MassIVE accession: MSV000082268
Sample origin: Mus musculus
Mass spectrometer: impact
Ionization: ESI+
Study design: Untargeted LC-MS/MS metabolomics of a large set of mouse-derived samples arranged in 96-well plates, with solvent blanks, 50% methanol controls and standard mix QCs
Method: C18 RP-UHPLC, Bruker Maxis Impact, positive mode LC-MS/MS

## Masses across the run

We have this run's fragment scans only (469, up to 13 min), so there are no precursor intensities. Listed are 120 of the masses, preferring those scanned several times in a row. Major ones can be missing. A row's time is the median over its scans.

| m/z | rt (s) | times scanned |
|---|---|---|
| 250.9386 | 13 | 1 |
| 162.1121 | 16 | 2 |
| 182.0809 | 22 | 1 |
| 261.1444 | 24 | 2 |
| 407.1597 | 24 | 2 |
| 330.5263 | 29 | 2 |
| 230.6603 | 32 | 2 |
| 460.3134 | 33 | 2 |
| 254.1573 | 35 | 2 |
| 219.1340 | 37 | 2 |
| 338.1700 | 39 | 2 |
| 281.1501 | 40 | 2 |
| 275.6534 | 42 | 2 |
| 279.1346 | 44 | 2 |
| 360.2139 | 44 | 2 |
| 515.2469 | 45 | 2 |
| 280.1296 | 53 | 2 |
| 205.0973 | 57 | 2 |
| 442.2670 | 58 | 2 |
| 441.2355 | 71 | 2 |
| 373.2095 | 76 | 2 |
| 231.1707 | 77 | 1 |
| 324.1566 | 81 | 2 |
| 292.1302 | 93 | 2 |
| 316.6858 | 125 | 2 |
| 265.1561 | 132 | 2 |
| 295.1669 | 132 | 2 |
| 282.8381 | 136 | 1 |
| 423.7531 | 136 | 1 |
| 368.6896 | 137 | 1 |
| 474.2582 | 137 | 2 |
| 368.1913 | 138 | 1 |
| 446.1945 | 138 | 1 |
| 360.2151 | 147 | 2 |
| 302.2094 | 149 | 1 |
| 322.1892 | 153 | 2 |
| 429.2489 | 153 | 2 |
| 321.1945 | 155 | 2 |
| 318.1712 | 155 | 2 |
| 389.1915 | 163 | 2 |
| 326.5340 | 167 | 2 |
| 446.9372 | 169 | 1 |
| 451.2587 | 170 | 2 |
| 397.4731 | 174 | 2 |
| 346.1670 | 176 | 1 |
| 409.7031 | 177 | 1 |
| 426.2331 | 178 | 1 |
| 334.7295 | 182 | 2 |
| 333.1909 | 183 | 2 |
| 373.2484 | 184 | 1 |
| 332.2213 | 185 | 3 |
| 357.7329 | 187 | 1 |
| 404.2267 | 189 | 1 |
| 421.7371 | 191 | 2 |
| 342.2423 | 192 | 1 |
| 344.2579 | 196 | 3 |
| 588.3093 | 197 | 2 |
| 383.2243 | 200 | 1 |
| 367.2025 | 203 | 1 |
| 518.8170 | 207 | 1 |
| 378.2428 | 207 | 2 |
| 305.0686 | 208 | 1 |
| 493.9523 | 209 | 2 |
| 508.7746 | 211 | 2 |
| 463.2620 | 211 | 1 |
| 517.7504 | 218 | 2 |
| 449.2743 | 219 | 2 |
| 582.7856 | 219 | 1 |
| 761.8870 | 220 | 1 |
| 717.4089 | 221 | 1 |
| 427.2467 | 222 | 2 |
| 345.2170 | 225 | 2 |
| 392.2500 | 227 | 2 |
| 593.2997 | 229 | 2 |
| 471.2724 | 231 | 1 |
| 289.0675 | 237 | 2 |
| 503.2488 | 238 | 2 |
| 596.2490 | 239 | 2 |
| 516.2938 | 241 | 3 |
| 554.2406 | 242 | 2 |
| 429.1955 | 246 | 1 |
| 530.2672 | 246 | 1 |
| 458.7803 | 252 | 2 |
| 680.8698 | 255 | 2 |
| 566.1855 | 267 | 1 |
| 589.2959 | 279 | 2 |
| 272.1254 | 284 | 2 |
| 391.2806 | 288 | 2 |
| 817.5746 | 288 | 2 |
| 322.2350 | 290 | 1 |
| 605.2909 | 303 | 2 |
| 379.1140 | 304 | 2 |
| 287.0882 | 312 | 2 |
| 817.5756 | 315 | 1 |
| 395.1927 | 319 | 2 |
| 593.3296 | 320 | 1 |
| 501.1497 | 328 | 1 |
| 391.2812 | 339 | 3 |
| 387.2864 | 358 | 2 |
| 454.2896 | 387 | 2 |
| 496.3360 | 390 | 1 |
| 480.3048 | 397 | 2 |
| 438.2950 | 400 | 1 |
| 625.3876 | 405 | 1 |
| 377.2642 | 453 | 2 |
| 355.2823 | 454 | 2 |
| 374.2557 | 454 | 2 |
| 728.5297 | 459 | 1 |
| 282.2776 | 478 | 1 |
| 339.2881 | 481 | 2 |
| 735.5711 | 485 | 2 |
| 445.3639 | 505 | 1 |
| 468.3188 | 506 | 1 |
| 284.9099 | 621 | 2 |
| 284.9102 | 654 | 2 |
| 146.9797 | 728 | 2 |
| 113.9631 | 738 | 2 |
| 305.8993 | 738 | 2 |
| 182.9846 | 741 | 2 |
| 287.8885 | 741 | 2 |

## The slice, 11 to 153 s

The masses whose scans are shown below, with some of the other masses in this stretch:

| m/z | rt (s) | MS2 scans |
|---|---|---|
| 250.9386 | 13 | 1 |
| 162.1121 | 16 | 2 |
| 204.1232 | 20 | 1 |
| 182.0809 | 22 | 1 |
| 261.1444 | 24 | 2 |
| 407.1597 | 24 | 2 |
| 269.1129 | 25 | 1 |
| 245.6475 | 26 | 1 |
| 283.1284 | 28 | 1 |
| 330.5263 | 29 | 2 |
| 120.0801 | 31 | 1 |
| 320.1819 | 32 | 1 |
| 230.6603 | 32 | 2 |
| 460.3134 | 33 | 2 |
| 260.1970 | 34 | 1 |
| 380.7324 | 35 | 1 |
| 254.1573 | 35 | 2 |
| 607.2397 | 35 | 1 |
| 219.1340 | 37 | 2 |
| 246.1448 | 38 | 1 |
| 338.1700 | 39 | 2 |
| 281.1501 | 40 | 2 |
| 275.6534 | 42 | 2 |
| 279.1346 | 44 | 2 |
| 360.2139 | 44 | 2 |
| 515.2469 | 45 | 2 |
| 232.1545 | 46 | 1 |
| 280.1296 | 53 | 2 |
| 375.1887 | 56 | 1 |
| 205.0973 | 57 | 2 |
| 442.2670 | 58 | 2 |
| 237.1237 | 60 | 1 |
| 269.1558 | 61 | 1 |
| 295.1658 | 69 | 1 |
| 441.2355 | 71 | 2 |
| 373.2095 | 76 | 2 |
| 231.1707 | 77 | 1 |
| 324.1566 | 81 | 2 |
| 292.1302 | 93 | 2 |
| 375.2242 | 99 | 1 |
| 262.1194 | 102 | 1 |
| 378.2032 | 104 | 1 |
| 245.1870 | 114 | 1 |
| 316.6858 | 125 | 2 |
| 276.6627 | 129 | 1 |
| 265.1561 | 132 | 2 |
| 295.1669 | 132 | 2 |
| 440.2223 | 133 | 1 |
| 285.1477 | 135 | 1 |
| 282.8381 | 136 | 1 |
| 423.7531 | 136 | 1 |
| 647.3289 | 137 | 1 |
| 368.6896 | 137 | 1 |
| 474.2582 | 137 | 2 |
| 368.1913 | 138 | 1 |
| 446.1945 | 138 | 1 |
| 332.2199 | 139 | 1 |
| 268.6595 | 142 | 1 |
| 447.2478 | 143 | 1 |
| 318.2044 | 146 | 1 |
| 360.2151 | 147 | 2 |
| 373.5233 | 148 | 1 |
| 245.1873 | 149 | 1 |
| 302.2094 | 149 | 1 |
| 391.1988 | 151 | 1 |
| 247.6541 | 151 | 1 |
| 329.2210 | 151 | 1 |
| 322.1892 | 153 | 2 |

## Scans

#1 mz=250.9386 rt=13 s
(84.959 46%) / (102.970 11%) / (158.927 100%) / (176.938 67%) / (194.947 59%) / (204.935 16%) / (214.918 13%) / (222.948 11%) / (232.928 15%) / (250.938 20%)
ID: Reads as inorganic or metal-containing ion. Estimated probability 0.80.

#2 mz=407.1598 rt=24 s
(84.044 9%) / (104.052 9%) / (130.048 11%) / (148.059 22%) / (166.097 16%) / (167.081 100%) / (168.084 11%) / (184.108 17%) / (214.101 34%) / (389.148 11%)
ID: Ion C15H27N4O7S+, likely [M+H]+ of C15H26N4O7S; structure open. Estimated probability 0.99.
Chance of each structure for C15H26N4O7S [M+H]+:
- 0.47 Gln-Met-Glu, CSCCC(NC(=O)C(N)CCC(N)=O)C(=O)NC(CCC(=O)O)C(=O)O
- 0.53 none of these
Peaks:
- 84.044 C4H6NO+
- 104.052 C4H10NS+
- 130.048 C5H8NO3+
- 148.059 C5H10NO4+
- 167.081 C8H11N2O2+
- 389.148 C15H25N4O6S+

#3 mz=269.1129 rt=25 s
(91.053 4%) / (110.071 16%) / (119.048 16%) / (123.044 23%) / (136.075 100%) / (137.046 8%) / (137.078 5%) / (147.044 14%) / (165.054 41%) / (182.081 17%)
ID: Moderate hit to Ser-Tyr, NC(CO)C(=O)NC(Cc1ccc(O)cc1)C(=O)O; C12H16N2O5 as [M+H]+. The formula is firmer than the structure.
Peaks:
- 91.053 C7H7+
- 119.048 C8H7O+
- 123.044 C7H7O2+
- 136.075 C8H10NO+
- 147.044 C9H7O2+
- 165.054 C9H9O3+
- 182.081 C9H12NO3+

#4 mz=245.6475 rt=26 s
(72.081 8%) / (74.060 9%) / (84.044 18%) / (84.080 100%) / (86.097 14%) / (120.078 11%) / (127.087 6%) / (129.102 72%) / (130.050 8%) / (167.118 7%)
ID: Unassigned.

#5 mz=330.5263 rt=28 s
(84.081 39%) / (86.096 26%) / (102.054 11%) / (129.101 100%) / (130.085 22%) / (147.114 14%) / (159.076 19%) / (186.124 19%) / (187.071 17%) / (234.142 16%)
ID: By mass alone: 102.054 C4H8NO2+, 86.096 C5H12N+, 84.081 C5H10N+. Possible markers: 86.096 (leucine or isoleucine immonium), 84.081 (lysine or pipecolate immonium).

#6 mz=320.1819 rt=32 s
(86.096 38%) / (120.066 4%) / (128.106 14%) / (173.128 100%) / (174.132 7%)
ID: Ion C13H26N3O6+, likely [M+H]+ of C13H25N3O6; structure open. Estimated probability 0.97.
Peaks:
- 86.096 C5H12N+
- 128.106 C7H14NO+
- 173.128 C8H17N2O2+

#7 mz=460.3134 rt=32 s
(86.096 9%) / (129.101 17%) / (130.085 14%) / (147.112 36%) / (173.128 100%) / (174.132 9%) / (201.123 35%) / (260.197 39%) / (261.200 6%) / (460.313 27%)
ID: Ion C21H42N5O6+, likely [M+H]+ of C21H41N5O6; structure open. Estimated probability 1.00.
Chance of each structure for C21H41N5O6 [M+H]+:
- 0.07 CC(C)CC(NC(=O)C(NC(=O)C(N)C(C)O)C(C)C)C(=O)NC(CCCCN)C(=O)O (in silico)
- 0.03 CCC(C)C(NC(=O)C(NC(=O)C(N)C(C)O)C(C)C)C(=O)NC(CCCCN)C(=O)O (in silico)
- 0.90 none of these
Peaks:
- 86.096 C5H12N+
- 130.085 C6H12NO2+
- 147.112 C6H15N2O2+
- 173.128 C8H17N2O2+
- 201.123 C9H17N2O3+
- 460.313 C21H42N5O6+ (precursor)

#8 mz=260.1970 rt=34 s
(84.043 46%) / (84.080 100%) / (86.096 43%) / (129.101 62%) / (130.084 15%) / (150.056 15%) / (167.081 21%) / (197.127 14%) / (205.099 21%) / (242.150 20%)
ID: By mass alone: 86.096 C5H12N+, 84.080 C5H10N+. Possible markers: 86.096 (leucine or isoleucine immonium), 84.080 (lysine or pipecolate immonium). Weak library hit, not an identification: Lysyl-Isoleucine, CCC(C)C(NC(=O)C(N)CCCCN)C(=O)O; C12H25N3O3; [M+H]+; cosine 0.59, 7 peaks.

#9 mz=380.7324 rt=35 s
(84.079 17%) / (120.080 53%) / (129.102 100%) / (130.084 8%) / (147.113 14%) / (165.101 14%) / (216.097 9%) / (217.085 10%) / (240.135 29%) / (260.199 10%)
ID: By mass alone: 84.079 C5H10N+. Possible markers: 84.079 (lysine or pipecolate immonium).

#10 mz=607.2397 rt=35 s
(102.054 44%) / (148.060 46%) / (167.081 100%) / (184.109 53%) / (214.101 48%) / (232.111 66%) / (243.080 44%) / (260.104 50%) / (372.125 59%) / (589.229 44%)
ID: [M+H]+ of C23H38N6O11S; a weak lead is CSCCC(NC(=O)C(N)CCC(N)=O)C(=O)NC(CCC(=O)O)C(=O)NC(C)C(=O)NC(CCC(=O)O)C(=O)O or something close to it. Estimated probability 0.70.
Peaks:
- 102.054 C4H8NO2+
- 167.081 C8H11N2O2+

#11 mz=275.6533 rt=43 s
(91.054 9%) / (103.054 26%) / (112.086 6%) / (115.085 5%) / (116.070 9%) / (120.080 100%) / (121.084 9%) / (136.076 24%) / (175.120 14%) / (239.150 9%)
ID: No annotation.

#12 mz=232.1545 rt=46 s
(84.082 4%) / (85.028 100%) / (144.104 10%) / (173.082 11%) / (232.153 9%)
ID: The ion is C11H22NO4+. A better scan would help confirm this. Estimated probability 0.93.
Peaks:
- 85.028 C4H5O2+
- 232.153 C11H22NO4+ (precursor)

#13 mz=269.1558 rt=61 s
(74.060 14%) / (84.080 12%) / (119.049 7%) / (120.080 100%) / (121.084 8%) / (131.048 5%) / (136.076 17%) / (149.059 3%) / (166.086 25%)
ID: By mass alone: 84.080 C5H10N+, 74.060 C3H8NO+.

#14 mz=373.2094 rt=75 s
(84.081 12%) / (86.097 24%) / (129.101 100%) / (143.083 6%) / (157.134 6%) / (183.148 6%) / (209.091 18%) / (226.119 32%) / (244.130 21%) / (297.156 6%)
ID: By mass alone: 84.081 C5H10N+. Ranked ion formulas (unconfirmed): C21H29N2O4+, score 0.22.

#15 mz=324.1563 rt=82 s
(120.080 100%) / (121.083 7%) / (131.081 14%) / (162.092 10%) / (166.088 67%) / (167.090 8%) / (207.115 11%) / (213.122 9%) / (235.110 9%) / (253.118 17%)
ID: Likely Ala-Ser-Phe, CC(N)C(=O)NC(CO)C(=O)NC(Cc1ccccc1)C(=O)O or a close isomer (C15H21N3O5, [M+H]+). Estimated probability 0.77.
Peaks:
- 131.081 C5H11N2O2+
- 213.122 C10H17N2O3+
- 253.118 C12H17N2O4+

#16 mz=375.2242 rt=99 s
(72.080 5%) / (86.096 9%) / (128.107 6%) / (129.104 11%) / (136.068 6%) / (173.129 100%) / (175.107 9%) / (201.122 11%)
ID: By mass alone: 86.096 C5H12N+, 72.080 C4H10N+.

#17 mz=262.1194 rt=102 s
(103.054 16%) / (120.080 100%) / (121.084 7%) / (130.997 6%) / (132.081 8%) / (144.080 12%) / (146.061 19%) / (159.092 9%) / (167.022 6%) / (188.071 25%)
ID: Ion C13H16N3O3+, likely [M+H]+ of C13H15N3O3; structure open. Estimated probability 0.96. Class: Carboxylic acids and derivatives.
Chance of each structure for C13H15N3O3 [M+H]+:
- 0.36 Glycyl-tryptophan, NCC(=O)NC(Cc1c[nH]c2ccccc12)C(=O)O
- 0.64 none of these
Peaks:
- 103.054 C8H7+
- 132.081 C9H10N+
- 144.080 C10H10N+

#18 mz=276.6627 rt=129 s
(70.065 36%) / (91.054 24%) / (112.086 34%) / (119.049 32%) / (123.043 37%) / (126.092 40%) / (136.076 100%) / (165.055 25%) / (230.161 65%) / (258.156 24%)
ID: By mass alone: 70.065 C4H8N+. Possible markers: 70.065 (proline immonium).

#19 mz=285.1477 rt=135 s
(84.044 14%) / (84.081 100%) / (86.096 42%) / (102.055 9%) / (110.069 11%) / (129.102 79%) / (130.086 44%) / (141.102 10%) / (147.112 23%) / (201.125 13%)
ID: By mass alone: 141.102 C7H13N2O+, 86.096 C5H12N+, 84.081 C5H10N+, 84.044 C4H6NO+. Possible markers: 86.096 (leucine or isoleucine immonium), 84.081 (lysine or pipecolate immonium).

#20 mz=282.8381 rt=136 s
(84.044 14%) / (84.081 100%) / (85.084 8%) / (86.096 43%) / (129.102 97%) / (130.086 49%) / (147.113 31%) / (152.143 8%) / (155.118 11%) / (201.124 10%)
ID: Unknown.

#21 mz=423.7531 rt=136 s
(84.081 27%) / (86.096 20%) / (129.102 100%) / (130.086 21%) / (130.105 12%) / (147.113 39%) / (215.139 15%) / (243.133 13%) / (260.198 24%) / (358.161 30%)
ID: By mass alone: 86.096 C5H12N+, 84.081 C5H10N+. Possible markers: 86.096 (leucine or isoleucine immonium), 84.081 (lysine or pipecolate immonium).

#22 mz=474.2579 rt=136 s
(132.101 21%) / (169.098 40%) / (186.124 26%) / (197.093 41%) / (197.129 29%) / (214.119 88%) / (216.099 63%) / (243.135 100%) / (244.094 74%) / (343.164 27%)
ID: Ion C20H36N5O8+, likely [M+H]+ of C20H35N5O8; structure open. Estimated probability 0.98.
Chance of each structure for C20H35N5O8 [M+H]+:
- 0.11 CC(C)CC(NC(=O)C(CCC(=O)O)NC(=O)C(CC(N)=O)NC(=O)C(N)C(C)C)C(=O)O (in silico)
- 0.04 CCC(C)C(NC(=O)C(CCC(=O)O)NC(=O)C(CC(N)=O)NC(=O)C(N)C(C)C)C(=O)O (in silico)
- 0.85 none of these
Peaks:
- 132.101 C6H14NO2+
- 197.093 C14H13O+
- 197.129 C15H17+
- 243.135 C16H19O2+
- 244.094 C14H14NO3+
- 343.164 C19H23N2O4+

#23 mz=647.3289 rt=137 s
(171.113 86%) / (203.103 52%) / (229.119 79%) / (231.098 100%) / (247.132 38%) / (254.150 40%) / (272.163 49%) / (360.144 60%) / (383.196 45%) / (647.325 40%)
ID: Ranked ion formulas (unconfirmed): C37H47N2O8+, score 0.15.

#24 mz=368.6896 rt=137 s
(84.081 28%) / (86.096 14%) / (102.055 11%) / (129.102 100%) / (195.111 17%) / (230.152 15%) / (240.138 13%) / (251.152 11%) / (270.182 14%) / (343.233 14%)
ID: By mass alone: 102.055 C4H8NO2+, 86.096 C5H12N+, 84.081 C5H10N+. Possible markers: 84.081 (lysine or pipecolate immonium).

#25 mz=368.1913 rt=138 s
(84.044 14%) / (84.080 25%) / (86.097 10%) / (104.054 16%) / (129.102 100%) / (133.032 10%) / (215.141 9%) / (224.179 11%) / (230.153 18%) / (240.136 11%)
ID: By mass alone: 84.080 C5H10N+, 84.044 C4H6NO+. Possible markers: 84.080 (lysine or pipecolate immonium).

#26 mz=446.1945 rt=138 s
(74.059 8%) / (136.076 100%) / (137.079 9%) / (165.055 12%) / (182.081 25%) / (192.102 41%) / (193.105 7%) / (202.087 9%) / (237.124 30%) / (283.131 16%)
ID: By mass alone: 74.059 C3H8NO+. Ranked ion formulas (unconfirmed): C19H32N3O7S+, score 0.10.

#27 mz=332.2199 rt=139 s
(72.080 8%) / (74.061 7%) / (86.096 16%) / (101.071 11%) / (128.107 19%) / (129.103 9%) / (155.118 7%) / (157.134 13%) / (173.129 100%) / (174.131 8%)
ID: Ion formula probably C20H30NO3+. The call may need more than this one scan. Much of the strong signal is not assigned to this ion.

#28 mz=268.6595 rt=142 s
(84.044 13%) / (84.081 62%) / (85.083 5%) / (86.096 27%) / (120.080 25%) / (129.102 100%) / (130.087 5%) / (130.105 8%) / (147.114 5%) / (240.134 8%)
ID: No confident match or formula.

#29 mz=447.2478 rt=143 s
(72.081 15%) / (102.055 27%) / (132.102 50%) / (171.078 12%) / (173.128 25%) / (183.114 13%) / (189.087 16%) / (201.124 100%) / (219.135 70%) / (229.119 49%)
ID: By mass alone: 132.102 C6H14NO2+, 102.055 C4H8NO2+, 72.081 C4H10N+.

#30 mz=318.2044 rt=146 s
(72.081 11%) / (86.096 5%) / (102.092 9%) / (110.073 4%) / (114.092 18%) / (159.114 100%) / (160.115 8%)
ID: By mass alone: 114.092 C6H12NO+, 72.081 C4H10N+.

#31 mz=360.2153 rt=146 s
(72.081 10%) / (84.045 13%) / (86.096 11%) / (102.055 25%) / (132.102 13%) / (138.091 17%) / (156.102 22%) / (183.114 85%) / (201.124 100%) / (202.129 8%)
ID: Ranked ion formulas (unconfirmed): C21H30NO4+, score 0.67. Assuming C21H30NO4+: assigned product ions: 201.124 C14H17O+, 183.114 C14H15+, 156.102 C8H14NO2+, 138.091 C8H12NO+, 132.102 C6H14NO2+, 102.055 C4H8NO2+, 86.096 C5H12N+, 84.045 C4H6NO+, 72.081 C4H10N+.

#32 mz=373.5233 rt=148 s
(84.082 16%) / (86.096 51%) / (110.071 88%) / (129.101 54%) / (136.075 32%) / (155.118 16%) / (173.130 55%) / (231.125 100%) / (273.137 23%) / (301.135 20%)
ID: By mass alone: 86.096 C5H12N+, 84.082 C5H10N+. Possible markers: 86.096 (leucine or isoleucine immonium), 84.082 (lysine or pipecolate immonium).

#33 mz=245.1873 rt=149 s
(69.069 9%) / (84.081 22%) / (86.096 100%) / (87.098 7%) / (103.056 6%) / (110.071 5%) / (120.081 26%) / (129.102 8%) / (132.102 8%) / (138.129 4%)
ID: By mass alone: 86.096 C5H12N+, 84.081 C5H10N+, 69.069 C5H9+. Possible markers: 86.096 (leucine or isoleucine immonium), 84.081 (lysine or pipecolate immonium).

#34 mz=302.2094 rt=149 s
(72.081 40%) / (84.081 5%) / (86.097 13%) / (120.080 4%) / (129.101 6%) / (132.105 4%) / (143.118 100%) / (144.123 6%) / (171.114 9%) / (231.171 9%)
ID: By mass alone: 143.118 C7H15N2O+, 86.097 C5H12N+, 72.081 C4H10N+.

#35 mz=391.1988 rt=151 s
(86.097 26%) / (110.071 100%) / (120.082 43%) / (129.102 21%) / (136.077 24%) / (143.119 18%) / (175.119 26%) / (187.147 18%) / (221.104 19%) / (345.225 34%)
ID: By mass alone: 86.097 C5H12N+. Possible markers: 86.097 (leucine or isoleucine immonium).

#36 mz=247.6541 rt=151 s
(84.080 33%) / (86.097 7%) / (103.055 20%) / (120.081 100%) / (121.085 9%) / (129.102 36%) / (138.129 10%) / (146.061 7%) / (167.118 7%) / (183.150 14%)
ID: Unassigned.

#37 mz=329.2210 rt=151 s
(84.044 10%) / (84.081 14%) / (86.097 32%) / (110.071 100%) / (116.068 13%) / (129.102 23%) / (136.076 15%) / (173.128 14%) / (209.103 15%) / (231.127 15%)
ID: By mass alone: 116.068 C5H10NO2+, 86.097 C5H12N+, 84.081 C5H10N+, 84.044 C4H6NO+. Possible markers: 86.097 (leucine or isoleucine immonium). Ranked ion formulas (unconfirmed): C20H29N2O2+, score 0.14.

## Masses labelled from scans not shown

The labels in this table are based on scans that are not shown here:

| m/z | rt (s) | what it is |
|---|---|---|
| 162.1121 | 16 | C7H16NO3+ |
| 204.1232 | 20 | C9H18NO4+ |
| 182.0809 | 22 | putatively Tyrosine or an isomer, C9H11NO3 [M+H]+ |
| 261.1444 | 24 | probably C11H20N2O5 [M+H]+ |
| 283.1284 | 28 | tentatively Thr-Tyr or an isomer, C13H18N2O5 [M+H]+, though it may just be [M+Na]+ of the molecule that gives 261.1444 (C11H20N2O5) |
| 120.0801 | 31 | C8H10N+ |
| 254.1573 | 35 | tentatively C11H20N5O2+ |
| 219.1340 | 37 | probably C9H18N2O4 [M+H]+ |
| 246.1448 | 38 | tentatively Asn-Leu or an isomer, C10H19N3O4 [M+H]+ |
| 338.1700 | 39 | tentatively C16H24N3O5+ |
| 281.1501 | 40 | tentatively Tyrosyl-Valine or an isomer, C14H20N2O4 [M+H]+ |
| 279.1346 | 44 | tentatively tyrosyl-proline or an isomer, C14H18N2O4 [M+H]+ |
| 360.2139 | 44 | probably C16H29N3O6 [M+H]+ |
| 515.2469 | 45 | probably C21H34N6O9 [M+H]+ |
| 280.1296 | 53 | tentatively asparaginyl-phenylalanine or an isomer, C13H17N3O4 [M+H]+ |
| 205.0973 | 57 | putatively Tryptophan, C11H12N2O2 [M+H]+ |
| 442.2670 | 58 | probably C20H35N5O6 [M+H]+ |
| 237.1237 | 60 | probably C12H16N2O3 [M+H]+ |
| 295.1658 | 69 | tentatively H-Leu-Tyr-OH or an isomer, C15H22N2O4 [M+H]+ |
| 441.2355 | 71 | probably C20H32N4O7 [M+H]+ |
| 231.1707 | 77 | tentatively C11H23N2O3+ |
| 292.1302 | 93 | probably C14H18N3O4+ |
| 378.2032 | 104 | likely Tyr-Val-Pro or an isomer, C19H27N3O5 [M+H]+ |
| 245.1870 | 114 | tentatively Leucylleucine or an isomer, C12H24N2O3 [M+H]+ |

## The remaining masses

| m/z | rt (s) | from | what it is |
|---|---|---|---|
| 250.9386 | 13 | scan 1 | probably an inorganic or metal-containing ion |
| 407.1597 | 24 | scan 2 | probably C15H26N4O7S [M+H]+ |
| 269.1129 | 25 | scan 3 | tentatively Ser-Tyr or an isomer, C12H16N2O5 [M+H]+ |
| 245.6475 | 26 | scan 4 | unknown |
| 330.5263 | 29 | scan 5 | unknown |
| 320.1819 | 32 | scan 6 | probably C13H25N3O6 [M+H]+ |
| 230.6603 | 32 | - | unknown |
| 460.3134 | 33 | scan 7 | probably C21H41N5O6 [M+H]+ |
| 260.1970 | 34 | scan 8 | unknown |
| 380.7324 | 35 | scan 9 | unknown |
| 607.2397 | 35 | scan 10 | tentatively CSCCC(NC(=O)C(N)CCC(N)=O)C(=O)NC(CCC(=O)O)C(=O)NC(C)C(=O)NC(CCC(=O)O)C(=O)O or an isomer, C23H38N6O11S [M+H]+ |
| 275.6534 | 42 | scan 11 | unknown |
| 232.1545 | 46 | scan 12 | probably C11H22NO4+ |
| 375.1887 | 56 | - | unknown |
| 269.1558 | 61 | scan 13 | unknown |
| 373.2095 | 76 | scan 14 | unknown |
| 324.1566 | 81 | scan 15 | likely Ala-Ser-Phe or an isomer, C15H21N3O5 [M+H]+ |
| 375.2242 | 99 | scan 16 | unknown |
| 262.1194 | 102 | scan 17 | probably C13H15N3O3 [M+H]+ |
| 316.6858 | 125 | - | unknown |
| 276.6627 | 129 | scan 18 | unknown |
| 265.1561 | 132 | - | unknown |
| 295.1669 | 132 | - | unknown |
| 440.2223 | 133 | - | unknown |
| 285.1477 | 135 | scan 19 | unknown |
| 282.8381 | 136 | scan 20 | unknown |
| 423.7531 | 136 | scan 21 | unknown |
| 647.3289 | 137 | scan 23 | unknown |
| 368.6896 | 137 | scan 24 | unknown |
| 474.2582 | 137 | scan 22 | probably C20H35N5O8 [M+H]+ |
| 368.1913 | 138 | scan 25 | unknown |
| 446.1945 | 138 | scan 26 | unknown |
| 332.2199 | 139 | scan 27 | tentatively C20H30NO3+ (the spectrum may be mixed) |
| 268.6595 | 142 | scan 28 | unknown |
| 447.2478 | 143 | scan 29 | unknown |
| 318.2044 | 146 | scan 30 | unknown |
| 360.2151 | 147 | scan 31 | unknown |
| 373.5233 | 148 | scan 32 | unknown |
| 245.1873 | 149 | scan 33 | unknown |
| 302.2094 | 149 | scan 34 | unknown |
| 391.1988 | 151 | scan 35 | unknown |
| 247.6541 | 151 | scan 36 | unknown |
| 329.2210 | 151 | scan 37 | unknown |
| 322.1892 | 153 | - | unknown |